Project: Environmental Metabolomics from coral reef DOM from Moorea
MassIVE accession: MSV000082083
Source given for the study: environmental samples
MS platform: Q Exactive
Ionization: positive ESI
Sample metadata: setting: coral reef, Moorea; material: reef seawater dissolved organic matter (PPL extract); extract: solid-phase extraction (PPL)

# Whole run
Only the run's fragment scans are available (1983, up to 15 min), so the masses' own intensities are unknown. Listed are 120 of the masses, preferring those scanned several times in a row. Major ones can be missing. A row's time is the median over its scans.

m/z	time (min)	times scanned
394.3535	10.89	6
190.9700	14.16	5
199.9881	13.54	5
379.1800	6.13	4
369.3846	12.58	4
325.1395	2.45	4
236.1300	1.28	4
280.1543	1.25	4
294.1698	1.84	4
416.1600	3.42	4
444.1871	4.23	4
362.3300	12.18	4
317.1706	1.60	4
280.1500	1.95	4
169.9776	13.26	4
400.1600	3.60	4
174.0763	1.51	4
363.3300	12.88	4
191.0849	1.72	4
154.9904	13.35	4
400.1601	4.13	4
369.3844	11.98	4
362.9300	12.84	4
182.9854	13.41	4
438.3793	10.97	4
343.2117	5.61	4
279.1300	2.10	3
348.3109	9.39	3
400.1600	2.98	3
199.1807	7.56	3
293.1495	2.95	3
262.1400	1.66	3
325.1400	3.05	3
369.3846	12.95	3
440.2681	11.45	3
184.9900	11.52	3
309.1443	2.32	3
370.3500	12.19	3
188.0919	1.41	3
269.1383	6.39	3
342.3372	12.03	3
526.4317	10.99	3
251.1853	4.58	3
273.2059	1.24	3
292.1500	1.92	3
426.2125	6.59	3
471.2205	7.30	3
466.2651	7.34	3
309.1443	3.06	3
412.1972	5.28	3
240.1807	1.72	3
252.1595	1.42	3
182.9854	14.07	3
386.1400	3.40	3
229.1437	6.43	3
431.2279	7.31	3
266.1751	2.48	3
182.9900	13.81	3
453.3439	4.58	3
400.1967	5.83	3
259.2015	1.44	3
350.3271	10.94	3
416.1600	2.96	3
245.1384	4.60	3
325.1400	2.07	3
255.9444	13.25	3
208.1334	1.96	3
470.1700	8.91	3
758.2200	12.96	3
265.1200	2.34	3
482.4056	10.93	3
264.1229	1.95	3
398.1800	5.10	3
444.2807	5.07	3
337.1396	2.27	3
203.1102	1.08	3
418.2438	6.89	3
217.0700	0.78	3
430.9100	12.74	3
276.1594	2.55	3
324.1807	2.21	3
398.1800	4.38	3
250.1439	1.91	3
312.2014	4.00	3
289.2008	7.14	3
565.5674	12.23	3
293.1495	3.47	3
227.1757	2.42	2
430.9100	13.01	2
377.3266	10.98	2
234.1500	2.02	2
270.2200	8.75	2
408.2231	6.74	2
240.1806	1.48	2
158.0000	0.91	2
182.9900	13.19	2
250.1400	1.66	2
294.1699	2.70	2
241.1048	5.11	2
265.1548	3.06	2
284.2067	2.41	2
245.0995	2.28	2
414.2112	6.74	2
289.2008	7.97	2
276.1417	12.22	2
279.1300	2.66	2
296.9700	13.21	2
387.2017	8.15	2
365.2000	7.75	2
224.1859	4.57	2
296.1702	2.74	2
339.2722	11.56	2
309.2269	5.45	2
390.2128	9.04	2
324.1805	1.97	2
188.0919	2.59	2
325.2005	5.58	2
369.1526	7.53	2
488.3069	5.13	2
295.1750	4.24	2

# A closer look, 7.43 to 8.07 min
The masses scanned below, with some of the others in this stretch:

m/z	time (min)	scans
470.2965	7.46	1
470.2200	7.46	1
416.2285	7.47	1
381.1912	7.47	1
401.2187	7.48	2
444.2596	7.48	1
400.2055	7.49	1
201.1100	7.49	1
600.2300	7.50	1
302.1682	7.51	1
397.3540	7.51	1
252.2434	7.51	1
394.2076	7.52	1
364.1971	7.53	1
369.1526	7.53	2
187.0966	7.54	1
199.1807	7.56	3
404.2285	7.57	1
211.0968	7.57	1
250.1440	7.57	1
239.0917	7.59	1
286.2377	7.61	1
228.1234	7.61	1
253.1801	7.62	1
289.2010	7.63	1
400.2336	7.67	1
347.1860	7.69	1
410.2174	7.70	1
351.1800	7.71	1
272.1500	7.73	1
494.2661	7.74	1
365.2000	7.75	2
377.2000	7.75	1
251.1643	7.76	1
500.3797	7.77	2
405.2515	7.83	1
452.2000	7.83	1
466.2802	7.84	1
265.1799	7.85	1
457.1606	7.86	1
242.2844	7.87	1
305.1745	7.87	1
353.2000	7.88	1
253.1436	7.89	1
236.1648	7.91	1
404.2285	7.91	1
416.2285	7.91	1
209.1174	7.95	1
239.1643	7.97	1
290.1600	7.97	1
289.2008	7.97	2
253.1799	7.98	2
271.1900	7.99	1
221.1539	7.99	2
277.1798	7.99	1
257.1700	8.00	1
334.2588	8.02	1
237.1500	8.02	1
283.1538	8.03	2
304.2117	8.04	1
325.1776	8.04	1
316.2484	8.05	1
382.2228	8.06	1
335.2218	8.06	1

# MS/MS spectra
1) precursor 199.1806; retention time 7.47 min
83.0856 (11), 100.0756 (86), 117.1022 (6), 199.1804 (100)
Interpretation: Assigned ions: 117.1022 C5H13N2O+, 100.0756 C5H10NO+, 83.0856 C6H11+. Ion C11H23N2O+, likely [M+H]+ of C11H22N2O; structure open.

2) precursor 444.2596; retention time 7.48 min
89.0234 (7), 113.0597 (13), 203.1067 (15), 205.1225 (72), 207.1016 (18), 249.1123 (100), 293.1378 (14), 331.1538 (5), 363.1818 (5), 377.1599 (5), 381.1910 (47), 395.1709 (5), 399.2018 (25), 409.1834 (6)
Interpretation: Losses from the precursor: C2H7N to 399.2018. Ion formula probably C22H38NO8+. The call may need more than this one scan.

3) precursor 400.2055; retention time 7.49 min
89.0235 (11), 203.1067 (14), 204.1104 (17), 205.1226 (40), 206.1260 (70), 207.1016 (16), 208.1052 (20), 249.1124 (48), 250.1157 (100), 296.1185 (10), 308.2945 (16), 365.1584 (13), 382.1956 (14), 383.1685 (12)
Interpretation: Losses from the precursor: H2O to 382.1956. Fragments with one fitting formula: 89.0235 C3H5O3+. No formula scored well. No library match.

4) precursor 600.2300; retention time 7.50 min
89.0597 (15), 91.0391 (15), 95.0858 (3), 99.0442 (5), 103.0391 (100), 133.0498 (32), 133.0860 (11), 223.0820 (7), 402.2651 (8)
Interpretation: Candidate ion formulas, none certain: C27H38NO14+ 0.57. If right, neutral C27H34O14, [M+NH4]+. Under C27H38NO14+: assigned product ions: 133.0498 C5H9O4+, 103.0391 C4H7O3+. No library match.

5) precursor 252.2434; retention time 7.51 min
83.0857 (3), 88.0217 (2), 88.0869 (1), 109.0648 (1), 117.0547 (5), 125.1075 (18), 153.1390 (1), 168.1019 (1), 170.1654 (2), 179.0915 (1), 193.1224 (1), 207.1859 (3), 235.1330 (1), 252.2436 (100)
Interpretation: Assigned ions: 207.1859 C13H23N2+, 125.1075 C7H13N2+. Ion C15H30N3+, likely [M+H]+ of C15H29N3; structure open.
Candidates for C15H29N3 [M+H]+, with the chance of each:
2,3-dicyclohexyl-1,1-dimethylguanidine, CN(C)C(=NC1CCCCC1)NC1CCCCC1 (51%)
other (49%)

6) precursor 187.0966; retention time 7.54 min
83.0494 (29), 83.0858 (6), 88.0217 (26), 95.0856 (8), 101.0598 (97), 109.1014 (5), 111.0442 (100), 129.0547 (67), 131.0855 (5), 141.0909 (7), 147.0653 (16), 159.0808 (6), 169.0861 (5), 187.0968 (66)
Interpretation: Assigned product ions: 111.0442 C6H7O2+, 101.0598 C5H9O2+. The ion is C9H15O4+.

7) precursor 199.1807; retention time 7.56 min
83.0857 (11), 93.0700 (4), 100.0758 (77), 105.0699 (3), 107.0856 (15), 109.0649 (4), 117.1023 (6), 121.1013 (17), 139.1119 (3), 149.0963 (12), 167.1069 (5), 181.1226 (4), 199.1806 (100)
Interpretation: Assigned product ions: 121.1013 C9H13+, 117.1023 C5H13N2O+, 109.0649 C7H9O+, 107.0856 C8H11+, 100.0758 C5H10NO+, 83.0857 C6H11+. Ion C11H23N2O+, likely [M+H]+ of C11H22N2O; structure open.

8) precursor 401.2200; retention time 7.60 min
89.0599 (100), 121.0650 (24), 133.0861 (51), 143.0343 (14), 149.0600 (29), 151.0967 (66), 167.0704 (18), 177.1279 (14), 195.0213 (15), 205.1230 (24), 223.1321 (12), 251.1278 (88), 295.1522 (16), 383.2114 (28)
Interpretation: Fragments with one fitting formula: 167.0704 C9H11O3+, 151.0967 C6H15O4+, 133.0861 C6H13O3+, 121.0650 C8H9O+, 89.0599 C4H9O2+. Commonly read as 133.0861 (polyethylene glycol unit), 89.0599 (polyethylene glycol unit), though other structures fit. Candidate ion formulas, none certain: C19H34N2O5P+ 0.16. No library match.

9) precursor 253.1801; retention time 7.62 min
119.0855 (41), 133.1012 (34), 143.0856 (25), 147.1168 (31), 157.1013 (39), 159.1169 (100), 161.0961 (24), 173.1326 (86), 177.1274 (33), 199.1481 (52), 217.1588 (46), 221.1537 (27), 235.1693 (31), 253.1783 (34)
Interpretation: Fragment formulas: 199.1481 C15H19+, 173.1326 C13H17+, 159.1169 C12H15+. Ion C15H25O3+, likely [M+H]+ of C15H24O3; structure open.

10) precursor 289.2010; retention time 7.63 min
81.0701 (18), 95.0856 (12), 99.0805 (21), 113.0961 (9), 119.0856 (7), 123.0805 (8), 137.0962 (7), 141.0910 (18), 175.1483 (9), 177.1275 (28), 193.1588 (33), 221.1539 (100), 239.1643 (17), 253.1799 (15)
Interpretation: Fragments: 221.1539 C14H21O2+, 193.1588 C13H21O+, 177.1275 C12H17O+. Ion C15H29O5+, likely [M+H]+ of C15H28O5; structure open.

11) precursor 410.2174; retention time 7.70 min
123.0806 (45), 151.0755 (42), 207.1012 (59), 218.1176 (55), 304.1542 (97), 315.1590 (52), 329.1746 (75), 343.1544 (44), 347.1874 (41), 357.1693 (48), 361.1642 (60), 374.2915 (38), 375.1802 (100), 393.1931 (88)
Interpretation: The ion is C21H32NO7+.

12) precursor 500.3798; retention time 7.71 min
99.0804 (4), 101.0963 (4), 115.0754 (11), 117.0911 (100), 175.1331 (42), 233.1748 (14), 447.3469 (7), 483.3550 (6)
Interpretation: Peaks explained: 233.1748 C12H25O4+, 175.1331 C9H19O3+, 117.0911 C6H13O2+, 115.0754 C6H11O2+, 99.0804 C6H11O+. [M+NH4]+ of C24H50O9, probably PPG (8), CC(O)COC(C)COC(C)COC(C)COC(C)COC(C)COC(C)COC(C)CO. Likely class: Organooxygen compounds.
Candidates for C24H50O9 [M+NH4]+, with the chance of each:
PPG (8), CC(O)COC(C)COC(C)COC(C)COC(C)COC(C)COC(C)COC(C)CO (77%)
OCCCOCCCOCCCOCCCOCCCOCCCOCCCOCCCO (5%)
CC(O)COC(C)COC(C)COC(C)COCC(C)OCC(C)OCC(C)OCC(C)O (4%)
other (14%)

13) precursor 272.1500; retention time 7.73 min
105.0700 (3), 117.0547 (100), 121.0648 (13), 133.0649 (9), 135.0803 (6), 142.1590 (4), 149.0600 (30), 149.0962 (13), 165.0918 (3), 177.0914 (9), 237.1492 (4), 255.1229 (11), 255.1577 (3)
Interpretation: Fragment formulas: 149.0962 C10H13O+, 149.0600 C9H9O2+, 121.0648 C8H9O+, 117.0547 C5H9O3+. Ion C13H22NO5+, likely [M+NH4]+ of C13H18O5; structure open.

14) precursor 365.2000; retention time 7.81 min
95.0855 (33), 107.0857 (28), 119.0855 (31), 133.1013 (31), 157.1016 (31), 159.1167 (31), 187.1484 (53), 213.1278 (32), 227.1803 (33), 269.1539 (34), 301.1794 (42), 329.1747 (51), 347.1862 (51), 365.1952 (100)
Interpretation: Reads as calcium adduct ion (CaC16H36NO3Cl+). A better scan would help confirm this.

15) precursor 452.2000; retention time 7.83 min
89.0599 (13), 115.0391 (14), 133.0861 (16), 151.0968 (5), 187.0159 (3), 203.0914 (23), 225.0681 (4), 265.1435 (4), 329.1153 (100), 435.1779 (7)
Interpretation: Fragments with one fitting formula: 151.0968 C6H15O4+, 133.0861 C6H13O3+, 115.0391 C5H7O3+, 89.0599 C4H9O2+. Commonly read as 133.0861 (polyethylene glycol unit), though other structures fit. No formula scored well. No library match.

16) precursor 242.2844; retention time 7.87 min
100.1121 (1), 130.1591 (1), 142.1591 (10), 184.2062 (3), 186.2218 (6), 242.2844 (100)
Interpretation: Peaks explained: 186.2218 C12H28N+, 184.2062 C12H26N+, 142.1591 C9H20N+. [M]+, C16H36N, CCCC[N+](CCCC)(CCCC)CCCC, Tetrabutylammonium [level 2]

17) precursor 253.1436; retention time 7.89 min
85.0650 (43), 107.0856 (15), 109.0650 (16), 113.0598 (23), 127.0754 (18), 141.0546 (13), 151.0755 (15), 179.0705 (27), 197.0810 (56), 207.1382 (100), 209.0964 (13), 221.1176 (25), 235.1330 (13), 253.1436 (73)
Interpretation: Fragments: 207.1382 C13H19O2+, 197.0810 C10H13O4+, 179.0705 C10H11O3+, 85.0650 C5H9O+. Ion C14H21O4+, likely [M+H]+ of C14H20O4; structure open.

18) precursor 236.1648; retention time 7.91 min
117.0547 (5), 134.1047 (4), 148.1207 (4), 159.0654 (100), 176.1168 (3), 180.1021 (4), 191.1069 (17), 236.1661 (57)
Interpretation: Losses from the precursor: C2H7N to 191.1069. Assigned ions: 191.1069 C12H15O2+, 180.1021 C10H14NO2+. Ion formula probably C14H22NO2+.

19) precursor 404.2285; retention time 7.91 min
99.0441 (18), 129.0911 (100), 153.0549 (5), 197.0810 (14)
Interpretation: The ion is C19H34NO8+. Another ion of the same compound would help confirm this.

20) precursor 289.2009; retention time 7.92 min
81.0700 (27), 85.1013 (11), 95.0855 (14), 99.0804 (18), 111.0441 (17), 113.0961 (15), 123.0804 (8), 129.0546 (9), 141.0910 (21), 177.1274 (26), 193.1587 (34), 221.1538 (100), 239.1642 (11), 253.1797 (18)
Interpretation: Peaks explained: 221.1538 C14H21O2+, 193.1587 C13H21O+, 177.1274 C12H17O+, 141.0910 C8H13O2+, 99.0804 C6H11O+, 81.0700 C6H9+. Ion C15H29O5+, likely [M+H]+ of C15H28O5; structure open.

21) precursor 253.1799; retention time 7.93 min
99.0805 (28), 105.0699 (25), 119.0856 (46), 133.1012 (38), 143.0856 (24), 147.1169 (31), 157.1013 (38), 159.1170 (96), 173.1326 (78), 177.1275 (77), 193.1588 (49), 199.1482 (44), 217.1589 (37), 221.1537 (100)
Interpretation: Elutes with scan 20, and together they fit one molecule, C15H28O5, as [M+H]+ there and [M+H-2H2O]+ here. That would make the ion C15H25O3+.

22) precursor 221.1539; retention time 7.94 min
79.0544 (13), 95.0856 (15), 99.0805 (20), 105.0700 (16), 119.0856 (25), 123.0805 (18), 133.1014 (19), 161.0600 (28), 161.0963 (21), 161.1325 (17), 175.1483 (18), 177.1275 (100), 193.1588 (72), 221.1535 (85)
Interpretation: Fragment formulas: 193.1588 C13H21O+, 177.1275 C12H17O+, 119.0856 C9H11+. The ion is C14H21O2+.

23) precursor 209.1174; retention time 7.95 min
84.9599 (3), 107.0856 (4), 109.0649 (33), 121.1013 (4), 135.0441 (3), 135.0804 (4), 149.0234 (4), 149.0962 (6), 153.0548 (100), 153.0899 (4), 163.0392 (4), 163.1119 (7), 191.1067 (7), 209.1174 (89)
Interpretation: Assigned ions: 163.1119 C11H15O+, 153.0548 C8H9O3+, 109.0649 C7H9O+. The ion is C12H17O3+.

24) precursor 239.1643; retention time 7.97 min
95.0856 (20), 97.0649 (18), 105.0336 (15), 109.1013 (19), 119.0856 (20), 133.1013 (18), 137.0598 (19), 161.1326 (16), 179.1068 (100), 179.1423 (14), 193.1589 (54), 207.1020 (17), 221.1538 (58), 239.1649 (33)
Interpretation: Peaks explained: 221.1538 C14H21O2+, 193.1589 C13H21O+, 179.1068 C11H15O2+, 119.0856 C9H11+. The ion is C14H23O3+.

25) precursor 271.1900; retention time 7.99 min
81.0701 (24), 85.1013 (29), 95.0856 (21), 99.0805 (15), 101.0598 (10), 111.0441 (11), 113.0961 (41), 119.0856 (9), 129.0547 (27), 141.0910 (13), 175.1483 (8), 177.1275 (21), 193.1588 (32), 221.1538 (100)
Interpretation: Comes out with scan 20, and together they fit one molecule, C15H28O5, as [M+H]+ there and [M+H-H2O]+ here. So this ion is probably C15H27O4+.

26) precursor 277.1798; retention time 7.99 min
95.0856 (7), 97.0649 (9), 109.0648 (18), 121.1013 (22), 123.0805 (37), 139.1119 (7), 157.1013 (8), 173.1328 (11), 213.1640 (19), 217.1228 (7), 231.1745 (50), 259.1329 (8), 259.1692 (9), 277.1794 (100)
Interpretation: Losses from the precursor: H2O to 259.1692, CH2O2 to 231.1745, CH2O2 + H2O to 213.1640. Assigned product ions: 231.1745 C16H23O+, 123.0805 C8H11O+. [M+H]+ of C17H24O3; best candidate, uncertain: 13-Keto-8(14)-Podocarpen-18-oic acid, CC1(C(=O)O)CCCC2(C)C3CCC(=O)C=C3CCC12.
Candidates for C17H24O3 [M+H]+, with the chance of each:
13-Keto-8(14)-Podocarpen-18-oic acid, CC1(C(=O)O)CCCC2(C)C3CCC(=O)C=C3CCC12 (59%)
CC1(C(=O)O)CCC2C(CCC3=CC(=O)CCC32C)C1 (4%)
CC(C)=C1CC(C)(C(=O)O)C23CCCC12CC(=O)CC3 (3%)
other (34%)

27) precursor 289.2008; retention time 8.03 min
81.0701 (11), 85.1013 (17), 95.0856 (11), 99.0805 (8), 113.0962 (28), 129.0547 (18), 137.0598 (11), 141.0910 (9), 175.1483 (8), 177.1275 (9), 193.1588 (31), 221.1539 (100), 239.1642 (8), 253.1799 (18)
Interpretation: Fragments: 253.1799 C15H25O3+, 221.1539 C14H21O2+, 193.1588 C13H21O+, 129.0547 C6H9O3+, 113.0962 C7H13O+, 85.1013 C6H13+. Ion C15H29O5+, likely [M+H]+ of C15H28O5; structure open.

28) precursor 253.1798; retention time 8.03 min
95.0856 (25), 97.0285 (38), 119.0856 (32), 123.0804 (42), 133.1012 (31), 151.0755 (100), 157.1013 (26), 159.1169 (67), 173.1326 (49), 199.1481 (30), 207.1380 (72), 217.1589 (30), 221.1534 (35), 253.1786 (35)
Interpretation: Appears at about the same time as scan 20, and together they fit one molecule, C15H28O5, as [M+H]+ there and [M+H-2H2O]+ here. So this ion is probably C15H25O3+.

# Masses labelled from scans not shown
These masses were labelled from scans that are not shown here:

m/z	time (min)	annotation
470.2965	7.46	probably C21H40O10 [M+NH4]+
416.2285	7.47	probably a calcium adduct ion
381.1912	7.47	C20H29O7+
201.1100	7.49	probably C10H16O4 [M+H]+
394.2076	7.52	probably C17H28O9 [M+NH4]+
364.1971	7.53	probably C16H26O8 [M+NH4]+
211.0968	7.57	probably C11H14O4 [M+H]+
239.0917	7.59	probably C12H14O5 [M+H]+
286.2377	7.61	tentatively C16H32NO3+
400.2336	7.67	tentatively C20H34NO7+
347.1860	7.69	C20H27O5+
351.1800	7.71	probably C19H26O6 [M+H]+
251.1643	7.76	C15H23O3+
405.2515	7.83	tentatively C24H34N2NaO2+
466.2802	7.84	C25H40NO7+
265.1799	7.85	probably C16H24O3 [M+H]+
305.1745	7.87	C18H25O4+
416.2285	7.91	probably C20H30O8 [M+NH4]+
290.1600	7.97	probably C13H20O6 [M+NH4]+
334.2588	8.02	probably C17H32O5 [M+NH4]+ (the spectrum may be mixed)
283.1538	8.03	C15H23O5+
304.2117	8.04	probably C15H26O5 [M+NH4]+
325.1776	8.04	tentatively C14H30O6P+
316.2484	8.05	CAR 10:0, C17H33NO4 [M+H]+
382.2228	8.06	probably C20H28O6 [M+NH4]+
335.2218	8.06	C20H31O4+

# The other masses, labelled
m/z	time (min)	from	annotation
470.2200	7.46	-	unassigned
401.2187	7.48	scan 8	unassigned
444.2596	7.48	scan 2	tentatively C22H38NO8+
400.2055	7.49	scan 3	unassigned
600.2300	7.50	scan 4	unassigned
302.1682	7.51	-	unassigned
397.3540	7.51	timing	probably [2M+H]+ of the molecule that gives 199.1807 (C11H22N2O)
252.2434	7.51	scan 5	probably C15H29N3 [M+H]+
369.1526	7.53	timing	probably [M+Na]+ of the molecule that gives 364.1971 (C16H26O8)
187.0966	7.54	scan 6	C9H15O4+
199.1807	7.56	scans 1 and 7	probably C11H22N2O [M+H]+
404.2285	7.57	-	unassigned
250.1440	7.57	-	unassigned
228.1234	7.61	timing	probably [M+NH4]+ of the molecule that gives 211.0968 (C11H14O4)
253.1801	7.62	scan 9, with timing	probably [M+H-2H2O]+ of the molecule that gives 289.2010 (C15H28O5)
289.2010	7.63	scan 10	probably C15H28O5 [M+H]+
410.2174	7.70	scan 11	C21H32NO7+
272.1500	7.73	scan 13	probably C13H18O5 [M+NH4]+
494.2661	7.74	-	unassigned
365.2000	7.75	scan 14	probably a calcium adduct ion
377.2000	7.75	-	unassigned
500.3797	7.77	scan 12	likely PPG (8), C24H50O9 [M+NH4]+, usually a lab contaminant
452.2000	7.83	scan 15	unassigned
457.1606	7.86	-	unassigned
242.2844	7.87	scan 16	putatively Tetrabutylammonium, C16H36N [M]+, usually a lab contaminant
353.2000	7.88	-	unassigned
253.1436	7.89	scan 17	probably C14H20O4 [M+H]+
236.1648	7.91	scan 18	tentatively C14H22NO2+
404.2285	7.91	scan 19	probably C19H34NO8+
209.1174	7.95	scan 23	C12H17O3+
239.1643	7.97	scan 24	C14H23O3+
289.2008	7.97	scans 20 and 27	probably C15H28O5 [M+H]+
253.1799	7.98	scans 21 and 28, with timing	probably [M+H-2H2O]+ of the molecule that gives 289.2008 (C15H28O5)
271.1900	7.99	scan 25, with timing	probably [M+H-H2O]+ of the molecule that gives 289.2008 (C15H28O5)
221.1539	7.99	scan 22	C14H21O2+
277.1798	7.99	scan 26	tentatively 13-Keto-8(14)-Podocarpen-18-oic acid, C17H24O3 [M+H]+
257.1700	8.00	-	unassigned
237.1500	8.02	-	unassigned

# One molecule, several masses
- At 7.53 min, 2 masses probably come from one molecule, C16H26O8: 364.1971 [M+NH4]+ and 369.1526 [M+Na]+.
- At 7.56 min, 2 masses probably come from one molecule, C11H22N2O: 199.1807 [M+H]+ and 397.3540 [2M+H]+.
- At 7.57 min, 2 masses probably come from one molecule, C11H14O4: 211.0968 [M+H]+ and 228.1234 [M+NH4]+.
- At 7.63 min, 2 masses probably come from one molecule, C15H28O5: 289.2010 [M+H]+ and 253.1801 [M+H-2H2O]+.
- At 7.97 min, 3 masses probably come from one molecule, C15H28O5: 289.2008 [M+H]+, 271.1900 [M+H-H2O]+ and 253.1799 [M+H-2H2O]+.